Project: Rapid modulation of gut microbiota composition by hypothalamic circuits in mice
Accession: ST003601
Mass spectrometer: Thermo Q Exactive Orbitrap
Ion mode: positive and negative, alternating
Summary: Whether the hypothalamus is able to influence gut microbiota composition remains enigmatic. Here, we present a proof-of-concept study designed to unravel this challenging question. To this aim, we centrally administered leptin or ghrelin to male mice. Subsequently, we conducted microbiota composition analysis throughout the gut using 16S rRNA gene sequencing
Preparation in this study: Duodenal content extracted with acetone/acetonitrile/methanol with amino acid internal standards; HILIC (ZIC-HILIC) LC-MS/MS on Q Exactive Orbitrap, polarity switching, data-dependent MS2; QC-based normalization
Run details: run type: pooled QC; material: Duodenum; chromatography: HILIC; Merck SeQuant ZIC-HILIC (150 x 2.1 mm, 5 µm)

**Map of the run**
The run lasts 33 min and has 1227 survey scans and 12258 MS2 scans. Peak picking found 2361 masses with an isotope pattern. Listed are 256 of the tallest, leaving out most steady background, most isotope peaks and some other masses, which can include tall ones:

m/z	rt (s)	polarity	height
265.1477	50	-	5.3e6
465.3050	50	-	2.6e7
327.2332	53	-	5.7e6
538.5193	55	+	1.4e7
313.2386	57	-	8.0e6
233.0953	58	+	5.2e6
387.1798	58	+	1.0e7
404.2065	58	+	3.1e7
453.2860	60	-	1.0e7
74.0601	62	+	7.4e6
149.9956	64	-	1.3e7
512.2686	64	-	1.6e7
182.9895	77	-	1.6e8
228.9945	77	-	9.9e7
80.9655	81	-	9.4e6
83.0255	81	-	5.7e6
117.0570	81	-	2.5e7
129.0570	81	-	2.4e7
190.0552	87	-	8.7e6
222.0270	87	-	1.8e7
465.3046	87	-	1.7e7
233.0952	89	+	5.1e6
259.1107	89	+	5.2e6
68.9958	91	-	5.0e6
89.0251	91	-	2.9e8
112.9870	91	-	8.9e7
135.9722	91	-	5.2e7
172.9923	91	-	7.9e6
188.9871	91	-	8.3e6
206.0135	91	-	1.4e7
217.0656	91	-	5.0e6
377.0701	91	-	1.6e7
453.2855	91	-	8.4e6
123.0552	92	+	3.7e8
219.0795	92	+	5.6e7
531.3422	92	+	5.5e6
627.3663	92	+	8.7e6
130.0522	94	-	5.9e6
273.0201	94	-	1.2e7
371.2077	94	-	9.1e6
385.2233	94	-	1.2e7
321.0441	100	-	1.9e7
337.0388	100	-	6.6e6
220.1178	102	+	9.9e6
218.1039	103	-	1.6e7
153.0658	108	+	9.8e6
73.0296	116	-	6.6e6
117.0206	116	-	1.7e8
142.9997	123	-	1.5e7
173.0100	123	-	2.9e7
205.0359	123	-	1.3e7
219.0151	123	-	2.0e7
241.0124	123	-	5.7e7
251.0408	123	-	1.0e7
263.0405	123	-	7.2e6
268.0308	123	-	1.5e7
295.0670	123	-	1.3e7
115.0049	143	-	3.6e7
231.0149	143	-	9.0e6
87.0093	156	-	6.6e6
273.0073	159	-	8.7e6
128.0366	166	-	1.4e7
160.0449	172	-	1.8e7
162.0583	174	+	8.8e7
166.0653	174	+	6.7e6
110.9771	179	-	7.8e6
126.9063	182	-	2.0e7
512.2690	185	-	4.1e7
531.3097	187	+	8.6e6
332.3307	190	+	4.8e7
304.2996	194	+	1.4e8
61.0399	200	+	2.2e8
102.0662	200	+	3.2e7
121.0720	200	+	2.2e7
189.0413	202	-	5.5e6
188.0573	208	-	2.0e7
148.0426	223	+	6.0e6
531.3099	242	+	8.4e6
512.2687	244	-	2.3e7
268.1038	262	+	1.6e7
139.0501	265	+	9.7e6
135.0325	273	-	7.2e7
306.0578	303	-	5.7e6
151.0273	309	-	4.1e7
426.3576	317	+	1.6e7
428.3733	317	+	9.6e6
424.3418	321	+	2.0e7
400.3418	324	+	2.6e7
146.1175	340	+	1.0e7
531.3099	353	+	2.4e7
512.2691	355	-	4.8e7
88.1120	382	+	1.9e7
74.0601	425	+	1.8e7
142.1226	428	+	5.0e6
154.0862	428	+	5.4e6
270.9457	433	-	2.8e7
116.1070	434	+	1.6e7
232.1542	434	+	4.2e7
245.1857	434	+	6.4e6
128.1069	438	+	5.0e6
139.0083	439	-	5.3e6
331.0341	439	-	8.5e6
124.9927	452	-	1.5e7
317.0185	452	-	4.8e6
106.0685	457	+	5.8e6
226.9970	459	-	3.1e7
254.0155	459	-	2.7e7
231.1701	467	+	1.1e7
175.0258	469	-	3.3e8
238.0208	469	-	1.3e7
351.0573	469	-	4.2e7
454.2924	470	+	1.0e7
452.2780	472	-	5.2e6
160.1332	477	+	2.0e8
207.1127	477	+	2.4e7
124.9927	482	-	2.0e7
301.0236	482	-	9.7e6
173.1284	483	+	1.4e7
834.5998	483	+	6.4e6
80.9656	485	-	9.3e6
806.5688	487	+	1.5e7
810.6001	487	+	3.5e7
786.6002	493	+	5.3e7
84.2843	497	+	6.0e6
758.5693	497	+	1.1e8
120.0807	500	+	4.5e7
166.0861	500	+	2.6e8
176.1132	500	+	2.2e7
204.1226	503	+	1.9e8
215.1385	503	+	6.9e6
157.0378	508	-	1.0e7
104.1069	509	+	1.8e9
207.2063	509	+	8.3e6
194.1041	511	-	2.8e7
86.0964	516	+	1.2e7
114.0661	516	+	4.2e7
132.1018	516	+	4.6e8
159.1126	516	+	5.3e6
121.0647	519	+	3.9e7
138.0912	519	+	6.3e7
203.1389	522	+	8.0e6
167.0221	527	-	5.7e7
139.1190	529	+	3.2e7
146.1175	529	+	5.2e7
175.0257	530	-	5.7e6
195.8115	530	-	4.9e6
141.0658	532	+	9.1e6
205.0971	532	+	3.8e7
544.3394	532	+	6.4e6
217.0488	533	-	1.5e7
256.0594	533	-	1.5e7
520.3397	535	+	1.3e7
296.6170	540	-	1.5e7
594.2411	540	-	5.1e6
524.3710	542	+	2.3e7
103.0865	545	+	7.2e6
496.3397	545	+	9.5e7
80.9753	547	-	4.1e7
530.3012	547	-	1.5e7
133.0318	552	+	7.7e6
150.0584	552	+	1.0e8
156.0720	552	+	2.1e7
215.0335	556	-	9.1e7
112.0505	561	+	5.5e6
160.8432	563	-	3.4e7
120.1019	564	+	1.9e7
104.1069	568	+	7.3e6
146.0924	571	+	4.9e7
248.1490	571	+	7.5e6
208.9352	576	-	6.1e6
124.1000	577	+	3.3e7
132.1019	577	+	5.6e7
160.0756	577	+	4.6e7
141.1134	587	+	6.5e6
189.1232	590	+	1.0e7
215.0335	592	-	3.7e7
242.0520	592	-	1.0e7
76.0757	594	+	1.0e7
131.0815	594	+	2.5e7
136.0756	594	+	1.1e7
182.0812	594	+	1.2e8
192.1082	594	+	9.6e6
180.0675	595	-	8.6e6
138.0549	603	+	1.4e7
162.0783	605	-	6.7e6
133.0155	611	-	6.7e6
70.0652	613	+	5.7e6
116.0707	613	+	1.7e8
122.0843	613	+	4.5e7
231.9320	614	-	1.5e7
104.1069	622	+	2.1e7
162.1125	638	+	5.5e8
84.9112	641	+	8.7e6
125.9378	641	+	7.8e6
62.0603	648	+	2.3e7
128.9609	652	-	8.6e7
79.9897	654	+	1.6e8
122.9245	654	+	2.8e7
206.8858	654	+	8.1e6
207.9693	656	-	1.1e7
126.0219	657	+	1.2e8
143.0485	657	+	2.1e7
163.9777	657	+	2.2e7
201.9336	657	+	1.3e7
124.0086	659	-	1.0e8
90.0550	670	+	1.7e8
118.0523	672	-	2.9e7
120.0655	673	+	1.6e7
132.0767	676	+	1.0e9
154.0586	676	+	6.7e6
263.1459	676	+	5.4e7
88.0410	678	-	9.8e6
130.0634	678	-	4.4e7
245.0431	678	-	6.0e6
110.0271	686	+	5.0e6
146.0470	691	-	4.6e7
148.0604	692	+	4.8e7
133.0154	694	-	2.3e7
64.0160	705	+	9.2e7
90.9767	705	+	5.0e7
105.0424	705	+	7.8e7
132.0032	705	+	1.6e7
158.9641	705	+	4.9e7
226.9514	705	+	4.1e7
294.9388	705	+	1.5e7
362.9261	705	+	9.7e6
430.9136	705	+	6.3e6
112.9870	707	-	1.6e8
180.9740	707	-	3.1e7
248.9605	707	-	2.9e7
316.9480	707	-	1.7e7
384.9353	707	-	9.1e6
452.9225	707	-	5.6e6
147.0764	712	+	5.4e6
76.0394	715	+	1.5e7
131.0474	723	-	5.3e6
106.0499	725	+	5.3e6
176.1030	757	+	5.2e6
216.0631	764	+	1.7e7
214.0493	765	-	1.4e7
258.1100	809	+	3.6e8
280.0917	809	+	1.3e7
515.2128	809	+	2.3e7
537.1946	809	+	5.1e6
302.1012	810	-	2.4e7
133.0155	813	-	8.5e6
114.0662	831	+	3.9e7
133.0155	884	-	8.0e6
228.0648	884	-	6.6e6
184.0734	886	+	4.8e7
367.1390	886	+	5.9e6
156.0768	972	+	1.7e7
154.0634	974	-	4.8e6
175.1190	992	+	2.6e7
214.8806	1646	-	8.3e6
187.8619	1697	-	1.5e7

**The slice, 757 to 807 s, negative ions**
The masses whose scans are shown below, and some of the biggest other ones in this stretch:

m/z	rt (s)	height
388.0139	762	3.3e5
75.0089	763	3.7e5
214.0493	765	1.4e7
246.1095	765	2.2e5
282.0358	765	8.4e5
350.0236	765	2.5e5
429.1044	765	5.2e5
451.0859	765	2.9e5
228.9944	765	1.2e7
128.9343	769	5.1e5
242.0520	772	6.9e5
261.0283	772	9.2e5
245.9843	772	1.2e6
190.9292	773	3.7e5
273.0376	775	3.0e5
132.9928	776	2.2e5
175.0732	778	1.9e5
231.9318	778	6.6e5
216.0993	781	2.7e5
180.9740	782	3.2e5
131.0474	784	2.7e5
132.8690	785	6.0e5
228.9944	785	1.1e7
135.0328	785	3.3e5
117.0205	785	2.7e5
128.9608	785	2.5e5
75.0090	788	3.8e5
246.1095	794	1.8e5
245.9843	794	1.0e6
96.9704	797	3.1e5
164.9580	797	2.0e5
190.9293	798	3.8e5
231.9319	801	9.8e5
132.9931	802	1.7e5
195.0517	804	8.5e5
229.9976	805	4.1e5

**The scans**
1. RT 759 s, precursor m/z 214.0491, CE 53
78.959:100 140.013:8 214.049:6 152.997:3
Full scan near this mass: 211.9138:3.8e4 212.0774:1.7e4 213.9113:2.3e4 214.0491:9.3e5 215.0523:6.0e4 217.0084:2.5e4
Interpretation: [M-H]- of C5H14NO6P, probably glycerol-3-phosphoethanolamine, NCCOP(=O)(O)OCC(O)CO. (p = 0.77).
Ranked candidates for C5H14NO6P [M-H]-:
- glycerol-3-phosphoethanolamine, NCCOP(=O)(O)OCC(O)CO, p=77%
- NCCOP(=O)(O)OC(CO)CO (in silico), p=3%
- not listed, p=20%
Fragment ions:
- m/z 214.049 C5H13NO6P- precursor
- m/z 78.959 O3P- metaphosphate

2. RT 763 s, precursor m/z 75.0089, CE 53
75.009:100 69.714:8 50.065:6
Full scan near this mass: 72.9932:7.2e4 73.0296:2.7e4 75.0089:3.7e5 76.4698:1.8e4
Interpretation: Best ion formula, uncertain: C2H3O3-. Possibly formed in the source.

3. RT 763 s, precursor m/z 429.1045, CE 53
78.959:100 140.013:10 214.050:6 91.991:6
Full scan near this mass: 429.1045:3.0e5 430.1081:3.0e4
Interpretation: Elutes with scan 1, and the two masses fit one molecule, C5H14NO6P, as [M-H]- there and [2M-H]- here. That would make the ion C10H27N2O12P2-.
Fragment ions:
- m/z 214.050 C5H13NO6P-
- m/z 78.959 O3P-

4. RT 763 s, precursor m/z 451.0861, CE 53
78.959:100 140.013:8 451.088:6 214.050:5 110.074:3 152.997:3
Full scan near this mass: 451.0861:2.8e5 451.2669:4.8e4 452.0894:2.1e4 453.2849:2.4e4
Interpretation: Best ion formula, uncertain: C10H26N2NaO12P2-. This ion alone may not settle the call. (p = 0.76).
Fragment ions:
- m/z 451.088 C10H26N2NaO12P2- precursor
- m/z 78.959 O3P-

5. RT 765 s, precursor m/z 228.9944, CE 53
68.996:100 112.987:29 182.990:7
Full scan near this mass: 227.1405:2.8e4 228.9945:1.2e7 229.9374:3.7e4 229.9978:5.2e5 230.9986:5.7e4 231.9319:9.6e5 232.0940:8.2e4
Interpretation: Best ion formula, uncertain: C4H3F6O4-. (p = 0.84).
Fragment ions:
- m/z 182.990 C3HF6O2- (loss of CH2O2)
- m/z 68.996 CF3-

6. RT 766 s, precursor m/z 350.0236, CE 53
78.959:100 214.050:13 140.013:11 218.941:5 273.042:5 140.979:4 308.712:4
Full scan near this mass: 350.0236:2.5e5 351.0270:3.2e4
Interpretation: Likely inorganic or metal-containing ion. (p = 0.65)

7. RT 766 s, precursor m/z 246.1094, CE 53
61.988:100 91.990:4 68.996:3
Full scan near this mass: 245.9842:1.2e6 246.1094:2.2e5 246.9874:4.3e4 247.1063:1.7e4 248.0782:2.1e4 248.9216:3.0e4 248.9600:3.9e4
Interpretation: The ion is C9H16N3O5-. (p = 0.99)

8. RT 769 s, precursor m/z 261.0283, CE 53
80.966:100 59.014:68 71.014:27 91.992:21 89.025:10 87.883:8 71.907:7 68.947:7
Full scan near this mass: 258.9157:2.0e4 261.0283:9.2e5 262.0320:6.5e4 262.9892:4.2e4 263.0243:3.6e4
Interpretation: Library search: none. Formula candidates: C6H13O9S- 0.88. The first would be C6H14O9S as [M-H]-. Assuming C6H13O9S-: peaks explained: 89.025 C3H5O3-, 80.966 HO3S-, 71.014 C3H3O2-, 59.014 C2H3O2-. Precursor loses C6H12O6 to 80.966.

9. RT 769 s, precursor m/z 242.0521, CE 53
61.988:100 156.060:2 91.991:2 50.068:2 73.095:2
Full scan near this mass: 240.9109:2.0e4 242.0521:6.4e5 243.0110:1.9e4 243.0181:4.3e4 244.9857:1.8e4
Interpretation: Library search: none. Formula candidates: C6H12NO9- 0.11. Precursor loses C6H12O6 to 61.988.

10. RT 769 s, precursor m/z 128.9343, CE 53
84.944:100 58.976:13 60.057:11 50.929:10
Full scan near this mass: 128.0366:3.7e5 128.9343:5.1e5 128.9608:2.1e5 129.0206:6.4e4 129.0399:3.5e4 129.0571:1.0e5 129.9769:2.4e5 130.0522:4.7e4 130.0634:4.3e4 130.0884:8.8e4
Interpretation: Likely inorganic or metal-containing ion. (p = 0.65)

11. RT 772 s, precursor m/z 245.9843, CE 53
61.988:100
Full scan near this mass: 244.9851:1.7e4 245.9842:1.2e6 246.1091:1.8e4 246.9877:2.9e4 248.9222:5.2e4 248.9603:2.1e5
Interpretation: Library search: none. Formula candidates: C4H9NO7PS- 0.66.

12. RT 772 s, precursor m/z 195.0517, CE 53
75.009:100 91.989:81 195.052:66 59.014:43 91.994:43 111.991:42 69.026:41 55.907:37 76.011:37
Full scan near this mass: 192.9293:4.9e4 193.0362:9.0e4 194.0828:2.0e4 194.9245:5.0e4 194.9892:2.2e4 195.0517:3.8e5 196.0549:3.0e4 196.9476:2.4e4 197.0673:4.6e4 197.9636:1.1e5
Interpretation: Best ion formula, uncertain: C6H11O7-. This scan alone may not settle the call.

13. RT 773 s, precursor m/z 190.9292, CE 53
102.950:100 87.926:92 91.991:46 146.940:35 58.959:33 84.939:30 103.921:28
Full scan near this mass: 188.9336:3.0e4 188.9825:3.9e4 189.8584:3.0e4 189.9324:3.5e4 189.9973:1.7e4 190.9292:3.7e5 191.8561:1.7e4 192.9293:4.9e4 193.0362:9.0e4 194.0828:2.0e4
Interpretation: Likely inorganic or metal-containing ion. (p = 0.80)

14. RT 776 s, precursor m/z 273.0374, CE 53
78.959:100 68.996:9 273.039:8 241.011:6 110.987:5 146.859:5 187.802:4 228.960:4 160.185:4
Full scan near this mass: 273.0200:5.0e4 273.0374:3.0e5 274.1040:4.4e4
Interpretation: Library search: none. Formula candidates: C7H14O9P- 0.18.

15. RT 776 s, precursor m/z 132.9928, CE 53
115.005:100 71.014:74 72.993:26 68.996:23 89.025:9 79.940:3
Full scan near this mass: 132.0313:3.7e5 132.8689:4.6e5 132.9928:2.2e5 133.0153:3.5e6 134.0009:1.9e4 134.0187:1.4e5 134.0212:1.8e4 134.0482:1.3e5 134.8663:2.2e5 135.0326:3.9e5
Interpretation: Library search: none. No formula scored well. Low-mass fragments fit 71.014 C3H3O2-. The spectrum may be mixed.

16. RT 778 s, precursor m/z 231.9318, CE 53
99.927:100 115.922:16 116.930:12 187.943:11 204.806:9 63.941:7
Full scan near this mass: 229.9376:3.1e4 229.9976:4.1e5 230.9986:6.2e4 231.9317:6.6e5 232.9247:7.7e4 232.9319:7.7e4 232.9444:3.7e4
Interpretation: Likely inorganic or metal-containing ion. (p = 0.80)

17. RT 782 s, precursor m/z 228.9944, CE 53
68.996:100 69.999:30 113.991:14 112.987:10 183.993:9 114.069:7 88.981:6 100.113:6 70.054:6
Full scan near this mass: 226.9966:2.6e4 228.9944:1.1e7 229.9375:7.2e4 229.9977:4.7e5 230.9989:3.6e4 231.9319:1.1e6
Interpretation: Best ion formula, uncertain: C4H3F6O4-. This scan alone may not settle the call. (p = 0.82).
Fragment ions:
- m/z 68.996 CF3-

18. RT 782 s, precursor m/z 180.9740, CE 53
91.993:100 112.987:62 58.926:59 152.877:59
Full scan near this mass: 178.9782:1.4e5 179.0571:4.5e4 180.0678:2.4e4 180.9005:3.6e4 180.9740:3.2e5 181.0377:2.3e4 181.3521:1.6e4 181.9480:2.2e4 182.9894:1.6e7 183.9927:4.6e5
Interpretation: Likely inorganic or metal-containing ion. (p = 0.65)

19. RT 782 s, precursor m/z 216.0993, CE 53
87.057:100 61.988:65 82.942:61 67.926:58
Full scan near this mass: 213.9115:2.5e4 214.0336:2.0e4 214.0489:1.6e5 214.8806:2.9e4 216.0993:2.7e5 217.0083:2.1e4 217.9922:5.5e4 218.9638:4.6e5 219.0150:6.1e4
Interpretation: Best ion formula, uncertain: C8H14N3O4-. (p = 0.51).
Fragment ions:
- m/z 87.057 C3H7N2O-

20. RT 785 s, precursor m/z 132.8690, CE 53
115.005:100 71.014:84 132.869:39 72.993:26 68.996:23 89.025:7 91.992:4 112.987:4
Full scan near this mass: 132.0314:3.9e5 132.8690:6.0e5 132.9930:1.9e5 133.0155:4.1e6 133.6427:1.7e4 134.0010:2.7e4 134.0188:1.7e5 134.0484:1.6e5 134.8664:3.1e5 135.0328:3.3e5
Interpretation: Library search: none. No formula scored well. The spectrum may be mixed.

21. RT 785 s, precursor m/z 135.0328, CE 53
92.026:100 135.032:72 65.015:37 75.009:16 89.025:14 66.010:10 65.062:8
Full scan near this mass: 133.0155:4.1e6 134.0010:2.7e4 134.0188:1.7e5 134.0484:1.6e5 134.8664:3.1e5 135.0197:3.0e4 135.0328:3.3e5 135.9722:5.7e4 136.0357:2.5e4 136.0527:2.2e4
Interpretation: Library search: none. No formula scored well. Precursor loses HNCO to 92.026. The spectrum may be mixed.

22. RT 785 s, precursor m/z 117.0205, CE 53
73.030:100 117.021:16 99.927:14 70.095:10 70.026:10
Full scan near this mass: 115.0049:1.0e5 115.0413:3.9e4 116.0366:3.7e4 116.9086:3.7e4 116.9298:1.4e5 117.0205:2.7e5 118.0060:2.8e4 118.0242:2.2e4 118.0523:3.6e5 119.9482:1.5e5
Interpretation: Best ion formula, uncertain: C5HN4-. This ion alone may not settle the call.

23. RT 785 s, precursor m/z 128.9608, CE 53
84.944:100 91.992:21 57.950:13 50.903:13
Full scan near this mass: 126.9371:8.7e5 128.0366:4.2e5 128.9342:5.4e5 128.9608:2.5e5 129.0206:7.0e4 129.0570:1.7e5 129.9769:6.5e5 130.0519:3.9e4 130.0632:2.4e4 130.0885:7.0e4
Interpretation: Likely inorganic or metal-containing ion. This scan alone may not settle the call. (p = 0.78) The spectrum may be mixed.

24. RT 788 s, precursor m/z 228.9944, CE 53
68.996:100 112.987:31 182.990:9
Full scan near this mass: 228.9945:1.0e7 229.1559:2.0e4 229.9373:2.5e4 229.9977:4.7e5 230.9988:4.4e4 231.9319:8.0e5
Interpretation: Best ion formula, uncertain: C4H3F6O4-. (p = 0.84).
Fragment ions:
- m/z 182.990 C3HF6O2- (loss of CH2O2)
- m/z 68.996 CF3-

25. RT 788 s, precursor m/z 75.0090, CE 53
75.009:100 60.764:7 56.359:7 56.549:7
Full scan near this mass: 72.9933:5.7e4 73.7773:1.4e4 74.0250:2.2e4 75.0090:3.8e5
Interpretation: The ion is C2H3O3-. This scan alone may not settle the call.

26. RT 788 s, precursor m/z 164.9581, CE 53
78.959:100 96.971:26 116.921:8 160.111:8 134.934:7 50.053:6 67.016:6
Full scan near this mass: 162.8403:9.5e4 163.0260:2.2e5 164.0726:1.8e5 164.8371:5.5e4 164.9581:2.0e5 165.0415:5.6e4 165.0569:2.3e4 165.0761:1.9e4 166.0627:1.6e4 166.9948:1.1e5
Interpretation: Likely inorganic or metal-containing ion. (p = 0.65)

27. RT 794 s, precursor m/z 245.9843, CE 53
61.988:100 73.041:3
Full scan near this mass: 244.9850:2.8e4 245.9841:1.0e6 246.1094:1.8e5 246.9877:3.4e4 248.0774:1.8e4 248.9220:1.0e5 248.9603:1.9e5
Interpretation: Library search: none. Formula candidates: C4H9NO7PS- 0.27.

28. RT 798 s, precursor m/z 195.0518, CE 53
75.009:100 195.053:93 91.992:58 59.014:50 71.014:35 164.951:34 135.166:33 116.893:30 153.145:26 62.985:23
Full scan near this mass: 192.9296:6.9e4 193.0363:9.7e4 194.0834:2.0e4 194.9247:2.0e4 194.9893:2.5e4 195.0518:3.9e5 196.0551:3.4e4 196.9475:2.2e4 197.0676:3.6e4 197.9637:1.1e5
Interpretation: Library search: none. No formula scored well. Low-mass fragments fit 75.009 C2H3O3-, 71.014 C3H3O2-, 59.014 C2H3O2-.

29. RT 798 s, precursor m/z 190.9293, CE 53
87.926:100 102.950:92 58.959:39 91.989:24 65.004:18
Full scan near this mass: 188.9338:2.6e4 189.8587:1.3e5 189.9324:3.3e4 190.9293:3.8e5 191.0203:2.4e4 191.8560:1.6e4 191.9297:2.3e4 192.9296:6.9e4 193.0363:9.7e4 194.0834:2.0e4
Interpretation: Likely inorganic or metal-containing ion. (p = 0.80)

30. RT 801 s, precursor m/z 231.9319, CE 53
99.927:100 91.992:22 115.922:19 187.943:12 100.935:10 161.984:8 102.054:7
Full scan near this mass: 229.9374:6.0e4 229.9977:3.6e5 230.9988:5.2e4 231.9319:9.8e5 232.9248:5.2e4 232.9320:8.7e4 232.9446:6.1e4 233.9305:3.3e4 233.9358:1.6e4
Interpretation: Likely inorganic or metal-containing ion. (p = 0.80)

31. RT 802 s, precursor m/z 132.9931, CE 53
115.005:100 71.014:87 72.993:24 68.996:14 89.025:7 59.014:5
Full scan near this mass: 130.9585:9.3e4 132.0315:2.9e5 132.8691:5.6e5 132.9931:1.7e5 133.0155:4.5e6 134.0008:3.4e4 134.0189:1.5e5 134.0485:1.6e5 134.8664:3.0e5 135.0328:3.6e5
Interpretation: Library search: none. No formula scored well. Low-mass fragments fit 71.014 C3H3O2-, 59.014 C2H3O2-. The spectrum may be mixed.

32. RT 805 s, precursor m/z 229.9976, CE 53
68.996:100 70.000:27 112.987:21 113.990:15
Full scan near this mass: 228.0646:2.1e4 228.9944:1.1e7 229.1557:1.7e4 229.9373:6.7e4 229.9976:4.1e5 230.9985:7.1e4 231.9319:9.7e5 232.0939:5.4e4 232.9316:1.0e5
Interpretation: Best ion formula, uncertain: C4H3F6O4-. The selected precursor is its M+1 isotope peak. (p = 0.82)

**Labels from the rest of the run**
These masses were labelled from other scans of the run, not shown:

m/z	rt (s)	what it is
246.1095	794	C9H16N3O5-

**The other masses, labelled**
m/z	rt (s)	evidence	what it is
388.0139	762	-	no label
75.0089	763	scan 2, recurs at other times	tentatively C2H3O3- (perhaps background, or a peak's tail)
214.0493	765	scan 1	likely glycerol-3-phosphoethanolamine, C5H14NO6P [M-H]-
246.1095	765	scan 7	C9H16N3O5-
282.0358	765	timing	probably [M-H+HCOONa]- of the molecule that gives 214.0493 (likely glycerol-3-phosphoethanolamine)
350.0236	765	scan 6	probably an inorganic or metal-containing ion
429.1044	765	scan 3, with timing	probably [2M-H]- of the molecule that gives 214.0493 (likely glycerol-3-phosphoethanolamine)
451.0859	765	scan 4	tentatively C10H26N2NaO12P2-
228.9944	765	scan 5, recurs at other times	tentatively C4H3F6O4- (perhaps background, or a peak's tail)
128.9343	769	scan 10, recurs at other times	probably an inorganic or metal-containing ion (perhaps background, or a peak's tail)
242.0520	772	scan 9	no label
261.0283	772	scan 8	no label
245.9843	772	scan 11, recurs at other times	no label (perhaps background, or a peak's tail)
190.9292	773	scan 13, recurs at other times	probably an inorganic or metal-containing ion (perhaps background, or a peak's tail)
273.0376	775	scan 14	no label
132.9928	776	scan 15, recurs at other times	no label (perhaps background, or a peak's tail)
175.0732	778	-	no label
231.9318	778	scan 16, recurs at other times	probably an inorganic or metal-containing ion (perhaps background, or a peak's tail)
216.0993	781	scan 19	tentatively C8H14N3O4-
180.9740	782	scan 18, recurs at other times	probably an inorganic or metal-containing ion (perhaps background, or a peak's tail)
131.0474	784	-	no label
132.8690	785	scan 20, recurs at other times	no label (perhaps background, or a peak's tail)
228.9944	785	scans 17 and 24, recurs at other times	tentatively C4H3F6O4- (perhaps background, or a peak's tail)
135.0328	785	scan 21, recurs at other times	no label (perhaps background, or a peak's tail)
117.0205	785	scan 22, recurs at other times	tentatively C5HN4- (perhaps background, or a peak's tail)
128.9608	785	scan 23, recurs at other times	probably an inorganic or metal-containing ion (perhaps background, or a peak's tail)
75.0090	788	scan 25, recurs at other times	probably C2H3O3- (perhaps background, or a peak's tail)
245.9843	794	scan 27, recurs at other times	no label (perhaps background, or a peak's tail)
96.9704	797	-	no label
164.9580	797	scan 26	probably an inorganic or metal-containing ion
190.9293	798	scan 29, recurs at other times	probably an inorganic or metal-containing ion (perhaps background, or a peak's tail)
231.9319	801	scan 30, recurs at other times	probably an inorganic or metal-containing ion (perhaps background, or a peak's tail)
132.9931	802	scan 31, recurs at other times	no label (perhaps background, or a peak's tail)
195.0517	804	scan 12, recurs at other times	tentatively C6H11O7- (perhaps background, or a peak's tail)
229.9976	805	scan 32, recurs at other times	perhaps an isotope peak of C4H3F6O4- (perhaps background, or a peak's tail)

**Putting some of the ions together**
- At 765 s, 3 masses probably come from one molecule, likely glycerol-3-phosphoethanolamine (C5H14NO6P): 214.0493 [M-H]-, 282.0358 [M-H+HCOONa]- and 429.1044 [2M-H]-.